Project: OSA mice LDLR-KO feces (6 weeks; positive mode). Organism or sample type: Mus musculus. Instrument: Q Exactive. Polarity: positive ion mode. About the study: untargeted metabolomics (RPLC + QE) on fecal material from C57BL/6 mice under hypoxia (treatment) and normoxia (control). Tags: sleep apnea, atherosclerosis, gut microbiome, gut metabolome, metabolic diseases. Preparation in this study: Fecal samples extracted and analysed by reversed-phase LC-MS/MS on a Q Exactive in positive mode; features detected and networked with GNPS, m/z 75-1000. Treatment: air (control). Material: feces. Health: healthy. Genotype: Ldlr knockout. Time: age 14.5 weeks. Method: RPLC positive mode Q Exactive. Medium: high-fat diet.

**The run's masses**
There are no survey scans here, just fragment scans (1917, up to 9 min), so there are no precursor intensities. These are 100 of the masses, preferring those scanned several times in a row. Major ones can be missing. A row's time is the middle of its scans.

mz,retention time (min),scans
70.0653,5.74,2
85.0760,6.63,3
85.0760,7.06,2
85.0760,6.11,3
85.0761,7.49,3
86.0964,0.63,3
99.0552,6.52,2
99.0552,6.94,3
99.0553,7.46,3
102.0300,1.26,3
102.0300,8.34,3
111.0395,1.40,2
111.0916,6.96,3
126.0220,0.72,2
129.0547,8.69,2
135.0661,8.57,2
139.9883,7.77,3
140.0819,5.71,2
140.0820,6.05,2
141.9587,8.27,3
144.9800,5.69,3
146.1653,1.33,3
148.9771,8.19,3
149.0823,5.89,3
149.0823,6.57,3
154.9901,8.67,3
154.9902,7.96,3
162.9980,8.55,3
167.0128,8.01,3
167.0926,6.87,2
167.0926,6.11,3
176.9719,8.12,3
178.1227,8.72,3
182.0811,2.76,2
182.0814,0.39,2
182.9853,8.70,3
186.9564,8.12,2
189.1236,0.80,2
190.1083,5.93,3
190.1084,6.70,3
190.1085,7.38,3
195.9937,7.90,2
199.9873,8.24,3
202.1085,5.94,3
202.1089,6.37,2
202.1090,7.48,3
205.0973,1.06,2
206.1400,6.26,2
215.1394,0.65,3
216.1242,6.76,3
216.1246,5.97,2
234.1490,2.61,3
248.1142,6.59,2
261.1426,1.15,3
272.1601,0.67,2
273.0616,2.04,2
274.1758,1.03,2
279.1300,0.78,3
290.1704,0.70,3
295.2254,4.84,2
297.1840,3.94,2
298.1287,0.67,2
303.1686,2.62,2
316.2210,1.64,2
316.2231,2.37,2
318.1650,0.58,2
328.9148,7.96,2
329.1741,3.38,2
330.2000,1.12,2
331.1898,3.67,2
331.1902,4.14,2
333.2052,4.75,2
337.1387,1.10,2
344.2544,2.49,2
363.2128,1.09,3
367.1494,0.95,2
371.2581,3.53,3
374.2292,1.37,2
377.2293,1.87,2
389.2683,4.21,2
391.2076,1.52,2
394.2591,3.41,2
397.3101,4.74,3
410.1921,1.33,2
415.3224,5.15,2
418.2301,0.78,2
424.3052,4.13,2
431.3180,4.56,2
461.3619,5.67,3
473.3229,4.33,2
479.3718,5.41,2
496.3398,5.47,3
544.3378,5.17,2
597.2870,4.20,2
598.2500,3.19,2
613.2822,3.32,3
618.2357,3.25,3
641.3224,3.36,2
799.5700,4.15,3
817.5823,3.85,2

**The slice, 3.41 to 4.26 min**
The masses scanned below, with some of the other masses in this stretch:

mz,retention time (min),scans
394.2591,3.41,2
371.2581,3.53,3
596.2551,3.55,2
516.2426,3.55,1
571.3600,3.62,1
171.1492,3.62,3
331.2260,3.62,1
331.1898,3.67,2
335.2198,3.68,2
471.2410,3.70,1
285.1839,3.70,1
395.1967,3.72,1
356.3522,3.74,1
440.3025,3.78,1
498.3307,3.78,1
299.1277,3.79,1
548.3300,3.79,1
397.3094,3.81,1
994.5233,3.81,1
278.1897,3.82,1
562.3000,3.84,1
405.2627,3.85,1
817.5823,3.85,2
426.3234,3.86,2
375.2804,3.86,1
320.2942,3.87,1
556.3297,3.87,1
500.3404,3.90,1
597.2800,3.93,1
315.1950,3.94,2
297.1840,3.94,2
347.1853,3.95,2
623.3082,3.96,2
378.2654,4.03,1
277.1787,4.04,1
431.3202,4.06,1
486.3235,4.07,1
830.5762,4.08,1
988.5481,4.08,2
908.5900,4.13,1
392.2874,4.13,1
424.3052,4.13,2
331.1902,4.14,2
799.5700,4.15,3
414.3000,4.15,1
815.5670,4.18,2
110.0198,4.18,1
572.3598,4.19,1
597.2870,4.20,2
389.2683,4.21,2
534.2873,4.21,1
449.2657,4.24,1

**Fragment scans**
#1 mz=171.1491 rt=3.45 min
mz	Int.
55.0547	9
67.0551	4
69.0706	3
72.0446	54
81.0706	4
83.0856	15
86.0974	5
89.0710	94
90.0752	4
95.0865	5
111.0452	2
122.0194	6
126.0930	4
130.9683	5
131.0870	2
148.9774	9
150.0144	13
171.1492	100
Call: [M+H]+ of C9H18N2O; best candidate, uncertain: 3-Cyclohexyl-1,1-dimethylurea, CN(C)C(=O)NC1CCCCC1.
Structure candidates for C9H18N2O [M+H]+, most likely first: 0.62 3-Cyclohexyl-1,1-dimethylurea, CN(C)C(=O)NC1CCCCC1; 0.38 something else
Assigned peaks: 55.0547: C4H7+; 67.0551: C5H7+; 72.0446: C3H6NO+ (C6H13N lost); 81.0706: C6H9+ (C3H10N2O lost); 83.0856: C6H11+ (C3H8N2O lost); 86.0974: C5H12N+ (C4H7NO lost); 89.0710: C3H9N2O+ (C6H10 lost); 95.0865: C7H11+ (C2H8N2O lost); 171.1492: precursor

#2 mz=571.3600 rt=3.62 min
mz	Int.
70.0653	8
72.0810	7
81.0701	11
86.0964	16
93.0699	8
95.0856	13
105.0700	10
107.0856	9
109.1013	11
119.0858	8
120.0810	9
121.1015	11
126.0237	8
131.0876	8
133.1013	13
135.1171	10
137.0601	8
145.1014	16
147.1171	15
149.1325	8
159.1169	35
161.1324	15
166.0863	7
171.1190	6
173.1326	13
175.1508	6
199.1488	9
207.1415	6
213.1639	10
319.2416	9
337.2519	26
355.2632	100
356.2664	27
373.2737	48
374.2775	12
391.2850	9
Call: By mass alone: 173.1326 C13H17+, 161.1324 C12H17+, 159.1169 C12H15+, 149.1325 C11H17+, 147.1171 C11H15+, 145.1014 C11H13+, 135.1171 C10H15+, 133.1013 C10H13+, 121.1015 C9H13+, 120.0810 C8H10N+, 119.0858 C9H11+, 109.1013 C8H13+, 107.0856 C8H11+, 105.0700 C8H9+, 95.0856 C7H11+, 93.0699 C7H9+, 86.0964 C5H12N+, 81.0701 C6H9+, 72.0810 C4H10N+, 70.0653 C4H8N+. Commonly read as 86.0964 (leucine or isoleucine immonium), though other structures fit. Formula: undetermined. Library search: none.

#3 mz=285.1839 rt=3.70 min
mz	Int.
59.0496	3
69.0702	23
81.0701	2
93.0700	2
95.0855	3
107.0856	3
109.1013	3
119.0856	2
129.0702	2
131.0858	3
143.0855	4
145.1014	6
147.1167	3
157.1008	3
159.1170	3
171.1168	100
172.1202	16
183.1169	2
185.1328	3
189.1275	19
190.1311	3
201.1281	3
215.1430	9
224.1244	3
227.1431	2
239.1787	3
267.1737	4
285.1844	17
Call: Ion formula C19H25O2+; adduct and structure open.
Assigned peaks: 69.0702: C5H9+; 143.0855: C11H11+; 145.1014: C11H13+; 171.1168: C13H15+; 189.1275: C13H17O+ (C6H8O lost); 215.1430: C15H19O+ (C4H6O lost); 267.1737: C19H23O+ (H2O lost); 285.1844: precursor

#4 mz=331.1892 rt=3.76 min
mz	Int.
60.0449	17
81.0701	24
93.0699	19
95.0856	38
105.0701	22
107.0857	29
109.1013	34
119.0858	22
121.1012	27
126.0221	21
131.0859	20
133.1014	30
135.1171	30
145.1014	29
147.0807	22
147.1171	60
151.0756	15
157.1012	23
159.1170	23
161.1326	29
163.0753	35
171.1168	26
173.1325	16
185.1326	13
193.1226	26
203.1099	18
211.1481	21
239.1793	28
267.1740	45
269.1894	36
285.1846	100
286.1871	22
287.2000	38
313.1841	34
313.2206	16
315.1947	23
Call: Ion formula C20H27O4+; adduct and structure open.
Structure candidates for C20H26O4 [M+H]+, most likely first: 0.06 C=C1CCC2C(C)(C(=O)O)CCCC2(C)C1C=C1OC(=O)C=C1C; 0.05 15-Deoxypulic acid, C=C1CCC(C)C(C)(CCC2=CCOC2=O)CC=CC=C1C(=O)O; 0.03 C=C1CCC(C)C(C)(CCC2=CC(=O)OC2)CC=CC=C1C(=O)O; 0.86 something else
Assigned peaks: 81.0701: C6H9+; 93.0699: C7H9+; 95.0856: C7H11+; 105.0701: C8H9+; 107.0857: C8H11+; 109.1013: C8H13+; 119.0858: C9H11+; 121.1012: C9H13+; 131.0859: C10H11+; 133.1014: C10H13+; 135.1171: C10H15+; 145.1014: C11H13+; 147.0807: C10H11O+; 147.1171: C11H15+; 151.0756: C9H11O2+; 157.1012: C12H13+; 159.1170: C12H15+; 161.1326: C12H17+; 163.0753: C10H11O2+; 171.1168: C13H15+; 173.1325: C13H17+; 185.1326: C14H17+; 193.1226: C12H17O2+; 211.1481: C16H19+; 239.1793: C18H23+ (C2H4O4 lost); 267.1740: C19H23O+ (CH2O2 + H2O lost); 269.1894: C19H25O+ (CH2O3 lost); 285.1846: C19H25O2+ (CH2O2 lost); 287.2000: C19H27O2+ (CO2 lost)

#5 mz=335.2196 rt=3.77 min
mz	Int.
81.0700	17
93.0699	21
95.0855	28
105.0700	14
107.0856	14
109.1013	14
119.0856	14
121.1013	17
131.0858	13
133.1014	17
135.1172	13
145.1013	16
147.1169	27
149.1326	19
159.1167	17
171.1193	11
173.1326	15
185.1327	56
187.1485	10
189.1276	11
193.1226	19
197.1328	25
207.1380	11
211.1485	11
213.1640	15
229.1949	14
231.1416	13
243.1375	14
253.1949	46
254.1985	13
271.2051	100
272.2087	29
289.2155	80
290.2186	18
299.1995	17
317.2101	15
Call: Likely formula C20H30O4 ([M+H]+, ion C20H31O4+).
Structure candidates for C20H30O4 [M+H]+, most likely first: 0.17 Agathic acid, C=C1CCC2C(C)(C(=O)O)CCCC2(C)C1CCC(C)=CC(=O)O; 0.11 C=CC1(C)CC(O)C2(CCC3C(C)(C(=O)O)CCCC3(C)C2=O)C1; 0.07 CC1(C(=O)O)CCCC2(C)C3CCC4CC3(CCC12)CC4C(=O)O; 0.65 something else
Assigned peaks: 81.0700: C6H9+; 93.0699: C7H9+; 95.0855: C7H11+; 105.0700: C8H9+; 107.0856: C8H11+; 109.1013: C8H13+; 119.0856: C9H11+; 121.1013: C9H13+; 131.0858: C10H11+; 133.1014: C10H13+; 135.1172: C10H15+; 145.1013: C11H13+; 147.1169: C11H15+; 149.1326: C11H17+; 159.1167: C12H15+; 173.1326: C13H17+; 185.1327: C14H17+; 187.1485: C14H19+; 189.1276: C13H17O+; 193.1226: C12H17O2+; 207.1380: C13H19O2+; 213.1640: C16H21+; 229.1949: C17H25+; 253.1949: C19H25+; 271.2051: C19H27O+ (CH2O2 + H2O lost); 289.2155: C19H29O2+ (CH2O2 lost); 299.1995: C20H27O2+ (2 H2O lost); 317.2101: C20H29O3+ (H2O lost)

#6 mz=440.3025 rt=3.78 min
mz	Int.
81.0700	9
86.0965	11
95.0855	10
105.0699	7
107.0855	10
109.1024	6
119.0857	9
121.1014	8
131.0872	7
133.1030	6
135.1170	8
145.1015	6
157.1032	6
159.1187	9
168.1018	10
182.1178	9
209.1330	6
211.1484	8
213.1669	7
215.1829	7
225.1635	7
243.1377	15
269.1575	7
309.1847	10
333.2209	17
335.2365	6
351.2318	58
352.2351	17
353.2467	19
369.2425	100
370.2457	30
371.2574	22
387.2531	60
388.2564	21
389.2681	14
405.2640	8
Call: Likely formula C24H38O6 ([M+NH4]+, ion C24H42NO6+). Class: Steroids and steroid derivatives.
Structure candidates for C24H38O6 [M+NH4]+, most likely first: 0.08 CC(CCC(=O)O)C1CCC2C3C(=O)C(O)C4CC(O)CCC4(C)C3CC(O)C12C; 0.05 CC(CCC(=O)O)C1CCC2C3C(O)CC4CC(O)CCC4(C)C3C(O)C(=O)C12C; 0.87 something else
Assigned peaks: 81.0700: C6H9+; 95.0855: C7H11+; 105.0699: C8H9+; 107.0855: C8H11+; 119.0857: C9H11+; 121.1014: C9H13+; 135.1170: C10H15+; 145.1015: C11H13+; 168.1018: C9H14NO2+; 182.1178: C10H16NO2+; 209.1330: C16H17+; 211.1484: C16H19+; 225.1635: C17H21+; 309.1847: C21H25O2+; 351.2318: C24H31O2+; 369.2425: C24H33O3+; 387.2531: C24H35O4+ (2 H2O + NH3 lost); 405.2640: C24H37O5+ (H2O + NH3 lost)

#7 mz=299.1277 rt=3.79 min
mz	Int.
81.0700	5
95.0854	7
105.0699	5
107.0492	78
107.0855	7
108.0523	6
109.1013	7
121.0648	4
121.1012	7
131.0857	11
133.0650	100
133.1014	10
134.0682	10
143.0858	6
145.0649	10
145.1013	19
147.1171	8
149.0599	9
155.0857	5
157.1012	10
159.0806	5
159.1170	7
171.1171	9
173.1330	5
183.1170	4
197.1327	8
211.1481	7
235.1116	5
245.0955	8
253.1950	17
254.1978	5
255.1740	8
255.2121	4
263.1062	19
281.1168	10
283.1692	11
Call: Formula C18H18O4, ion [M+H]+. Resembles Enterolactone (C1(Cc2cccc(O)c2)C(=O)OCC1Cc1cccc(O)c1) but not peak for peak; possibly an isomer. Belongs to Furanoid lignans.
Assigned peaks: 105.0699: C8H9+; 107.0492: C7H7O+; 121.0648: C8H9O+; 133.0650: C9H9O+; 145.0649: C10H9O+; 149.0599: C9H9O2+; 159.0806: C11H11O+; 235.1116: C17H15O+ (CH2O2 + H2O lost); 245.0955: C18H13O+ (3 H2O lost); 263.1062: C18H15O2+ (2 H2O lost); 281.1168: C18H17O3+ (H2O lost)

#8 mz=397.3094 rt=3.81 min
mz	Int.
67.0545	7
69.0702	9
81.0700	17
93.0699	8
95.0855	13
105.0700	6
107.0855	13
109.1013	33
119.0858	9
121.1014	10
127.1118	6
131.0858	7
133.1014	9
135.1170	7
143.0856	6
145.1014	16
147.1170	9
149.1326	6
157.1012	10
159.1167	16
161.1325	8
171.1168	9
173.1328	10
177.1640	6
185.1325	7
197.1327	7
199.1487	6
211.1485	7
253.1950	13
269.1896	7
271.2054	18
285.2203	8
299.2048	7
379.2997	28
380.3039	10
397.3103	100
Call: Ion formula C27H41O2+; adduct and structure open. Class: Steroids and steroid derivatives.
Assigned peaks: 67.0545: C5H7+; 69.0702: C5H9+; 81.0700: C6H9+; 93.0699: C7H9+; 95.0855: C7H11+; 105.0700: C8H9+; 107.0855: C8H11+; 109.1013: C8H13+; 119.0858: C9H11+; 121.1014: C9H13+; 127.1118: C8H15O+; 131.0858: C10H11+; 133.1014: C10H13+; 135.1170: C10H15+; 143.0856: C11H11+; 145.1014: C11H13+; 147.1170: C11H15+; 149.1326: C11H17+; 157.1012: C12H13+; 159.1167: C12H15+; 161.1325: C12H17+; 171.1168: C13H15+; 173.1328: C13H17+; 177.1640: C13H21+; 185.1325: C14H17+; 197.1327: C15H17+; 199.1487: C15H19+; 211.1485: C16H19+; 253.1950: C19H25+; 269.1896: C19H25O+; 271.2054: C19H27O+; 285.2203: C20H29O+; 379.2997: C27H39O+ (H2O lost); 397.3103: precursor

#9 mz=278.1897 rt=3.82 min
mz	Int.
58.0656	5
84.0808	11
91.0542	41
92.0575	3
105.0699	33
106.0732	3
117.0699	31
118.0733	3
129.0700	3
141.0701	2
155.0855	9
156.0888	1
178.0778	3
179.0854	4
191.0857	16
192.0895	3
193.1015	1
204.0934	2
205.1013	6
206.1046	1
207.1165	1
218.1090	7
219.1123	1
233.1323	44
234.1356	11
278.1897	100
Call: Putatively Amitriptyline (C20H23N, [M+H]+): CN(C)CCC=C1c2ccccc2CCc2ccccc21. Belongs to Dibenzocycloheptenes.
Assigned peaks: 58.0656: C3H8N+ dimethyliminium; 84.0808: C5H10N+; 91.0542: C7H7+ benzyl/tropylium; 105.0699: C8H9+; 117.0699: C9H9+; 129.0700: C10H9+; 141.0701: C11H9+; 155.0855: C12H11+; 179.0854: C14H11+ (C6H13N lost); 191.0857: C15H11+ (C5H13N lost); 193.1015: C15H13+ (C5H11N lost); 205.1013: C16H13+ (piece *C=C1c2ccccc2CCc2ccccc21); 207.1165: C16H15+ (piece *C=C1c2ccccc2CCc2ccccc21); 218.1090: C17H14+•; 233.1323: C18H17+ (C2H7N lost); 278.1897: precursor

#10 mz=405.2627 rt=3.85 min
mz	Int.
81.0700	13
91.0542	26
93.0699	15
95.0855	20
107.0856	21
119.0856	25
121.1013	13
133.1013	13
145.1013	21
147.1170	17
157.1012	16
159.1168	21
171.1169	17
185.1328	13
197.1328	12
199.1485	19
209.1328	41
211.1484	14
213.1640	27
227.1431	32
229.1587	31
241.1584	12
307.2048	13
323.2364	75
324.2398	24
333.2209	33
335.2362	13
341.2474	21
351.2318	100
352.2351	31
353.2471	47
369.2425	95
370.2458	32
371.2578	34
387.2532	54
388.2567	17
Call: Appears at about the same time as scan 6, and the two masses fit one molecule, C24H38O6, as [M+NH4]+ there and [M+H-H2O]+ here. So this ion is probably C24H37O5+.
Assigned peaks: 81.0700: C6H9+; 91.0542: C7H7+; 93.0699: C7H9+; 95.0855: C7H11+; 107.0856: C8H11+; 119.0856: C9H11+; 121.1013: C9H13+; 133.1013: C10H13+; 145.1013: C11H13+; 147.1170: C11H15+; 157.1012: C12H13+; 159.1168: C12H15+; 171.1169: C13H15+; 185.1328: C14H17+; 197.1328: C15H17+; 199.1485: C15H19+; 209.1328: C16H17+; 211.1484: C16H19+; 213.1640: C16H21+; 227.1431: C16H19O+; 229.1587: C16H21O+; 241.1584: C17H21O+; 307.2048: C22H27O+; 323.2364: C23H31O+; 333.2209: C24H29O+; 341.2474: C23H33O2+ (CH2O2 + H2O lost); 351.2318: C24H31O2+ (3 H2O lost); 369.2425: C24H33O3+ (2 H2O lost); 387.2532: C24H35O4+ (H2O lost)

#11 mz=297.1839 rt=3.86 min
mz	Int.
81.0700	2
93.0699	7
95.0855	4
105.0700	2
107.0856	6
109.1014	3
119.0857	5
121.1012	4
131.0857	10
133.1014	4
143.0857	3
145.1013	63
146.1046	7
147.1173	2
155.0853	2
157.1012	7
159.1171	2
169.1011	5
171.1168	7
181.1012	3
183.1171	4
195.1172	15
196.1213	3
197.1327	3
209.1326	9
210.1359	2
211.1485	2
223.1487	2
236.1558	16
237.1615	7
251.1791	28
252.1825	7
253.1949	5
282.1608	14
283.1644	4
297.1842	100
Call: Ion formula C20H25O2+; adduct and structure open. Class: Prenol lipids.
Assigned peaks: 93.0699: C7H9+; 95.0855: C7H11+; 107.0856: C8H11+; 109.1014: C8H13+; 119.0857: C9H11+; 121.1012: C9H13+; 131.0857: C10H11+; 133.1014: C10H13+; 143.0857: C11H11+; 145.1013: C11H13+; 157.1012: C12H13+; 169.1011: C13H13+; 171.1168: C13H15+; 181.1012: C14H13+; 183.1171: C14H15+; 195.1172: C15H15+; 197.1327: C15H17+; 209.1326: C16H17+ (C4H8O2 lost); 236.1558: C18H20+•; 251.1791: C19H23+ (CH2O2 lost); 253.1949: C19H25+ (CO2 lost); 282.1608: C19H22O2+•; 297.1842: precursor

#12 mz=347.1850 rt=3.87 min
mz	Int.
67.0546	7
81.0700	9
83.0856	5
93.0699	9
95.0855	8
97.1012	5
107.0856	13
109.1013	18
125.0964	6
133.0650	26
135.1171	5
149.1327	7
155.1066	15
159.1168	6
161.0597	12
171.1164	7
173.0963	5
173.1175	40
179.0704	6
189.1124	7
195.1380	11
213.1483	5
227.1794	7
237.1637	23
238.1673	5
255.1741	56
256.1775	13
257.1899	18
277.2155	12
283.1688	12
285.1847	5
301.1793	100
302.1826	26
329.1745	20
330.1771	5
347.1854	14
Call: Ion formula C20H27O5+; adduct and structure open.
Assigned peaks: 67.0546: C5H7+; 81.0700: C6H9+; 83.0856: C6H11+; 93.0699: C7H9+; 95.0855: C7H11+; 97.1012: C7H13+; 107.0856: C8H11+; 109.1013: C8H13+; 125.0964: C8H13O+; 133.0650: C9H9O+; 135.1171: C10H15+; 149.1327: C11H17+; 155.1066: C9H15O2+; 159.1168: C12H15+; 161.0597: C10H9O2+; 171.1164: C13H15+; 173.0963: C12H13O+; 173.1175: C9H17O3+; 179.0704: C10H11O3+; 189.1124: C9H17O4+; 195.1380: C12H19O2+; 213.1483: C12H21O3+; 227.1794: C17H23+; 237.1637: C18H21+; 255.1741: C18H23O+ (C2H4O4 lost); 257.1899: C18H25O+ (C2H2O4 lost); 283.1688: C19H23O2+ (CH2O2 + H2O lost); 285.1847: C19H25O2+ (CH2O3 lost); 301.1793: C19H25O3+ (CH2O2 lost); 329.1745: C20H25O4+ (H2O lost); 347.1854: precursor

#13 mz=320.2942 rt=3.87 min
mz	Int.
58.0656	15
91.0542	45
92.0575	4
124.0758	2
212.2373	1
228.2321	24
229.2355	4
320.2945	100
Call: Likely formula C21H38NO ([M]+, ion C21H38NO+). Class: Benzene and substituted derivatives.
Structure candidates for C21H38NO [M]+, most likely first: 0.48 benzyl-(12-hydroxydodecyl)-dimethylazanium, C[N+](C)(CCCCCCCCCCCCO)Cc1ccccc1; 0.12 benzyl-(2-hydroxydodecyl)-dimethylazanium, CCCCCCCCCCC(O)C[N+](C)(C)Cc1ccccc1; 0.10 benzyl-(11-hydroxydodecyl)-dimethylazanium, CC(O)CCCCCCCCCC[N+](C)(C)Cc1ccccc1; 0.30 something else
Assigned peaks: 58.0656: C3H8N+; 91.0542: C7H7+; 228.2321: C14H30NO+ (C7H8 lost); 320.2945: precursor

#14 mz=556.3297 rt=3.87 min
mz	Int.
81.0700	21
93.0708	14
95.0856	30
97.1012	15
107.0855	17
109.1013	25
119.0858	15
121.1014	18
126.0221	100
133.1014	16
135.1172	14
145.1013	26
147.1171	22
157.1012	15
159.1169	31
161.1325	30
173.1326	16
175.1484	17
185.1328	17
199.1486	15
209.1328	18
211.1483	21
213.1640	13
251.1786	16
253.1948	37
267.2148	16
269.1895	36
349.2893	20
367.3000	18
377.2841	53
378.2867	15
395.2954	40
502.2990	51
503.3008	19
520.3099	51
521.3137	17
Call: Likely formula C29H49NO7S ([M+H]+, ion C29H50NO7S+). Class: Steroids and steroid derivatives.
Assigned peaks: 81.0700: C6H9+; 93.0708: C7H9+; 95.0856: C7H11+; 97.1012: C7H13+; 107.0855: C8H11+; 109.1013: C8H13+; 119.0858: C9H11+; 121.1014: C9H13+; 126.0221: C2H8NO3S+; 133.1014: C10H13+; 135.1172: C10H15+; 145.1013: C11H13+; 147.1171: C11H15+; 157.1012: C12H13+; 159.1169: C12H15+; 161.1325: C12H17+; 173.1326: C13H17+; 175.1484: C13H19+; 185.1328: C14H17+; 199.1486: C15H19+; 209.1328: C16H17+; 211.1483: C16H19+; 213.1640: C16H21+; 251.1786: C19H23+; 253.1948: C19H25+; 267.2148: C17H31S+; 269.1895: C19H25O+; 349.2893: C26H37+; 367.3000: C26H39O+; 377.2841: C27H37O+; 502.2990: C29H44NO4S+ (3 H2O lost); 520.3099: C29H46NO5S+ (2 H2O lost)

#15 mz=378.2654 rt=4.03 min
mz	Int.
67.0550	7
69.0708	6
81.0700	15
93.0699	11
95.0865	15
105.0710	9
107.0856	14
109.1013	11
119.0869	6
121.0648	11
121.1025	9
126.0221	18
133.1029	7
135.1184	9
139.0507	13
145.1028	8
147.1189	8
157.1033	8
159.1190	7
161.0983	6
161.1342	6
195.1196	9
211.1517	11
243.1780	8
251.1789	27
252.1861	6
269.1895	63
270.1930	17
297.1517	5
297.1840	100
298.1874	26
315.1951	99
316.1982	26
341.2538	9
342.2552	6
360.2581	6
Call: Likely formula C22H32O4 ([M+NH4]+, ion C22H36NO4+). Class: Prenol lipids.
Assigned peaks: 67.0550: C5H7+; 69.0708: C5H9+; 81.0700: C6H9+; 93.0699: C7H9+; 95.0865: C7H11+; 107.0856: C8H11+; 109.1013: C8H13+; 121.0648: C8H9O+; 251.1789: C19H23+; 269.1895: C19H25O+; 297.1840: C20H25O2+; 315.1951: C20H27O3+

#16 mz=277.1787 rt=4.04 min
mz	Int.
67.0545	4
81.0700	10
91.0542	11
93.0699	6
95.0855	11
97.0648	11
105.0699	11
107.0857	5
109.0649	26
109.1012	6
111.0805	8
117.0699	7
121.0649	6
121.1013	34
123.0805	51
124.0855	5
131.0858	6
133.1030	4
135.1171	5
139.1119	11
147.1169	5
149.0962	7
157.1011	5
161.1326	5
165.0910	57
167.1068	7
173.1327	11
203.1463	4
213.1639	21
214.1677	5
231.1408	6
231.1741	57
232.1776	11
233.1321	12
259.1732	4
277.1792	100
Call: [M+H]+ of C17H24O3; best candidate, uncertain: 13-Keto-8(14)-Podocarpen-18-oic acid, CC1(C(=O)O)CCCC2(C)C3CCC(=O)C=C3CCC12.
Structure candidates for C17H24O3 [M+H]+, most likely first: 0.61 13-Keto-8(14)-Podocarpen-18-oic acid, CC1(C(=O)O)CCCC2(C)C3CCC(=O)C=C3CCC12; 0.39 something else
Assigned peaks: 67.0545: C5H7+; 81.0700: C6H9+; 91.0542: C7H7+; 93.0699: C7H9+; 95.0855: C7H11+; 97.0648: C6H9O+; 105.0699: C8H9+; 107.0857: C8H11+; 109.0649: C7H9O+; 109.1012: C8H13+; 111.0805: C7H11O+; 117.0699: C9H9+; 121.0649: C8H9O+; 121.1013: C9H13+; 123.0805: C8H11O+; 131.0858: C10H11+; 135.1171: C10H15+; 139.1119: C9H15O+; 147.1169: C11H15+; 149.0962: C10H13O+; 157.1011: C12H13+; 161.1326: C12H17+; 165.0910: C10H13O2+; 167.1068: C10H15O2+; 173.1327: C13H17+; 213.1639: C16H21+ (CH2O2 + H2O lost); 231.1741: C16H23O+ (CH2O2 lost); 277.1792: precursor

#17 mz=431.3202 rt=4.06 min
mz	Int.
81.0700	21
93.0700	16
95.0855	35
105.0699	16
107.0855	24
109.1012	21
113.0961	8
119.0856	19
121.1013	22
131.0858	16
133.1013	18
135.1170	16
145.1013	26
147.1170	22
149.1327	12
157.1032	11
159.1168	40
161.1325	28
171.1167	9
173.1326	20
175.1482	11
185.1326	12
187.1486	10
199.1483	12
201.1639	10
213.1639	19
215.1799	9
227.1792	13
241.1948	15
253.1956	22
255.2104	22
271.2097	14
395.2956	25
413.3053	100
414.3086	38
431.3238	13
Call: By mass alone: 173.1326 C13H17+, 171.1167 C13H15+, 161.1325 C12H17+, 159.1168 C12H15+, 149.1327 C11H17+, 147.1170 C11H15+, 145.1013 C11H13+, 135.1170 C10H15+, 133.1013 C10H13+, 131.0858 C10H11+, 121.1013 C9H13+, 119.0856 C9H11+, 109.1012 C8H13+, 107.0855 C8H11+, 105.0699 C8H9+, 95.0855 C7H11+, 93.0700 C7H9+, 81.0700 C6H9+. Formula: undetermined. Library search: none.

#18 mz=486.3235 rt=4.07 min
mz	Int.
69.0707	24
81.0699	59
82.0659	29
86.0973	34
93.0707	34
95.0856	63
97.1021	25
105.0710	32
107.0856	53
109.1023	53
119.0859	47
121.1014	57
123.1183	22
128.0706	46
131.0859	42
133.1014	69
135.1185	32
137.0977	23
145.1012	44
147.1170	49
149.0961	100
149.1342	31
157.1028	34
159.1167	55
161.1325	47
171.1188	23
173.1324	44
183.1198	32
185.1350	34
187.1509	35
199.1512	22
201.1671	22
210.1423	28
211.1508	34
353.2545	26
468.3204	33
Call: By mass alone: 173.1324 C13H17+, 161.1325 C12H17+, 159.1167 C12H15+, 147.1170 C11H15+, 145.1012 C11H13+, 133.1014 C10H13+, 131.0859 C10H11+, 121.1014 C9H13+, 119.0859 C9H11+, 107.0856 C8H11+, 105.0710 C8H9+, 97.1021 C7H13+, 95.0856 C7H11+, 93.0707 C7H9+, 86.0973 C5H12N+, 82.0659 C5H8N+, 81.0699 C6H9+, 69.0707 C5H9+. Commonly read as 86.0973 (leucine or isoleucine immonium), though other structures fit. Candidate ion formulas, none certain: C26H48NO5S+ 0.32. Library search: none.

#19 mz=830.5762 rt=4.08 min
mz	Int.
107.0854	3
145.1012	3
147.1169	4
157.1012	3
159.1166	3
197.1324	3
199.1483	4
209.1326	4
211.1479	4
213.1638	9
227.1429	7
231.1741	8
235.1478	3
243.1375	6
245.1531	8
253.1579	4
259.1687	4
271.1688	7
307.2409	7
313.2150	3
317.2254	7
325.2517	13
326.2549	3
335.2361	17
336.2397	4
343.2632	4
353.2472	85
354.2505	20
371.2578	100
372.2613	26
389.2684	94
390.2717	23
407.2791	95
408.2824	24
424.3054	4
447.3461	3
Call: [2M+NH4]+ of C24H38O5; best candidate, uncertain: 3-alpha-7-beta-12-keto, CC(CCC(=O)O)C1CCC2C3C(O)CC4CC(O)CCC4(C)C3CC(=O)C12C. Class: Steroids and steroid derivatives. Another ion of the same compound would help confirm this.
Assigned peaks: 209.1326: C16H17+; 213.1638: C16H21+; 227.1429: C16H19O+; 231.1741: C16H23O+; 243.1375: C16H19O2+; 245.1531: C16H21O2+; 253.1579: C18H21O+; 271.1688: C18H23O2+; 307.2409: C23H31+; 317.2254: C24H29+; 325.2517: C23H33O+; 335.2361: C24H31O+; 353.2472: C24H33O2+; 371.2578: C24H35O3+; 389.2684: C24H37O4+; 407.2791: C24H39O5+; 424.3054: C24H42NO5+

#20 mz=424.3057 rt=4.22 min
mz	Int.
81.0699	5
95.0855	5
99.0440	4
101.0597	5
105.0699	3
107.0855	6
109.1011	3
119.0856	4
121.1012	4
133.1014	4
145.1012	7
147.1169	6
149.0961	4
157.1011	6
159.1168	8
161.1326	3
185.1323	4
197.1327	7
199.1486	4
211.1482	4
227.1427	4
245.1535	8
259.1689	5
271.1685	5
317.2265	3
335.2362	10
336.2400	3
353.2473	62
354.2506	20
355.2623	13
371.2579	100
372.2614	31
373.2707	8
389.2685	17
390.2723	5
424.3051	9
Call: Elutes with scan 19, and the two masses fit one molecule, C24H38O5, as [2M+NH4]+ there and [M+NH4]+ here. From this scan alone: [M+NH4]+ of C24H38O5; probably 3-Dehydrocholic acid, CC(CCC(=O)O)C1CCC2C3C(O)CC4CC(=O)CCC4(C)C3CC(O)C12C or a near isomer. Class: Steroids and steroid derivatives.
Structure candidates for C24H38O5 [M+NH4]+, most likely first: 0.38 3-Dehydrocholic acid, CC(CCC(=O)O)C1CCC2C3C(O)CC4CC(=O)CCC4(C)C3CC(O)C12C; 0.62 something else
Assigned peaks: 81.0699: C6H9+; 95.0855: C7H11+; 101.0597: C5H9O2+; 107.0855: C8H11+; 145.1012: C11H13+; 147.1169: C11H15+; 149.0961: C10H13O+; 157.1011: C12H13+; 159.1168: C12H15+; 197.1327: C15H17+; 211.1482: C16H19+; 335.2362: C24H31O+; 353.2473: C24H33O2+; 371.2579: C24H35O3+ (2 H2O + NH3 lost); 389.2685: C24H37O4+ (H2O + NH3 lost); 424.3051: precursor

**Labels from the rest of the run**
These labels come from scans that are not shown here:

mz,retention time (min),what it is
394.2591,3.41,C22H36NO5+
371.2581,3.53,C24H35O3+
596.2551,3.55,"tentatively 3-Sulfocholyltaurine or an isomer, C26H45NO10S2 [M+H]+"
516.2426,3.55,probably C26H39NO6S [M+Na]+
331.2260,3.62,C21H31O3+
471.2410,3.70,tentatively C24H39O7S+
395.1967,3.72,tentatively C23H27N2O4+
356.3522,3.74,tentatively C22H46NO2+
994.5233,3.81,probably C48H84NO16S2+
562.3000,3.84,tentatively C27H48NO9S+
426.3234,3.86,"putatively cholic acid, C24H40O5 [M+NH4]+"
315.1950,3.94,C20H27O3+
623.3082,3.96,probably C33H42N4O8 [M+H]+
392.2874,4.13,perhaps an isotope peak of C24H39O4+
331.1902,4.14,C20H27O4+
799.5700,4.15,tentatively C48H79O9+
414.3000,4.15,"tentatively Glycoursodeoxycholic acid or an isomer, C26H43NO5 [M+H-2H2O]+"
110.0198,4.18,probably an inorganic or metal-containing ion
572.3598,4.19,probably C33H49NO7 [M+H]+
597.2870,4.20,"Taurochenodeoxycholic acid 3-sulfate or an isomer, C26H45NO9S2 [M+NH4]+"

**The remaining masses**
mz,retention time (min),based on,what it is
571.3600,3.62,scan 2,unassigned
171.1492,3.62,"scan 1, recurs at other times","tentatively 3-Cyclohexyl-1,1-dimethylurea, C9H18N2O [M+H]+ (perhaps background, or a peak's tail)"
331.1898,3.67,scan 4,C20H27O4+
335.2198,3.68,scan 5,probably C20H30O4 [M+H]+
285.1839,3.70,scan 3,C19H25O2+
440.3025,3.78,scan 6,probably C24H38O6 [M+NH4]+
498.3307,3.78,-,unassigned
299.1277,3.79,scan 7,"tentatively Enterolactone or an isomer, C18H18O4 [M+H]+"
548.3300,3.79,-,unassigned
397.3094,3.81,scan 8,C27H41O2+
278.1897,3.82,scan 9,"putatively Amitriptyline, C20H23N [M+H]+"
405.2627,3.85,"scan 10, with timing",probably [M+H-H2O]+ of the molecule that gives 440.3025 (C24H38O6)
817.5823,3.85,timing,probably [2M+H]+ of the molecule that gives 426.3234 (putatively cholic acid)
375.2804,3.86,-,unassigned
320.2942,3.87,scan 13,probably C21H38NO [M]+
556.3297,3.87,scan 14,probably C29H49NO7S [M+H]+
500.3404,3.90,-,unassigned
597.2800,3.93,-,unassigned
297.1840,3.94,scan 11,C20H25O2+
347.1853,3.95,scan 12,C20H27O5+
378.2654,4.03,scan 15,probably C22H32O4 [M+NH4]+
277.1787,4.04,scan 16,"tentatively 13-Keto-8(14)-Podocarpen-18-oic acid, C17H24O3 [M+H]+"
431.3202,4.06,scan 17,unassigned
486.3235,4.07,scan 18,unassigned
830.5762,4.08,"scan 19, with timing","tentatively 3-alpha-7-beta-12-keto, C24H38O5 [2M+NH4]+, though it may just be [2M+NH4]+ of the molecule that gives 424.3052 (likely 3-Dehydrocholic acid or an isomer)"
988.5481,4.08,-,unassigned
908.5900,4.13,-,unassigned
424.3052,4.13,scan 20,"likely 3-Dehydrocholic acid or an isomer, C24H38O5 [M+NH4]+"
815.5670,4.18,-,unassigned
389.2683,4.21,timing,probably [M+H-H2O]+ of the molecule that gives 424.3052 (likely 3-Dehydrocholic acid or an isomer)
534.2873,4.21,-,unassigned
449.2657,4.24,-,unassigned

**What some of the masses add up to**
- At 3.78 min, 2 masses probably come from one molecule, C24H38O6: 440.3025 [M+NH4]+ and 405.2627 [M+H-H2O]+.
- At 3.86 min, 2 masses probably come from one molecule, putatively cholic acid (C24H40O5): 426.3234 [M+NH4]+ and 817.5823 [2M+H]+.
- At 4.13 min, 2 masses probably come from one molecule, likely 3-Dehydrocholic acid or an isomer (C24H38O5): 424.3052 [M+NH4]+ and 389.2683 [M+H-H2O]+.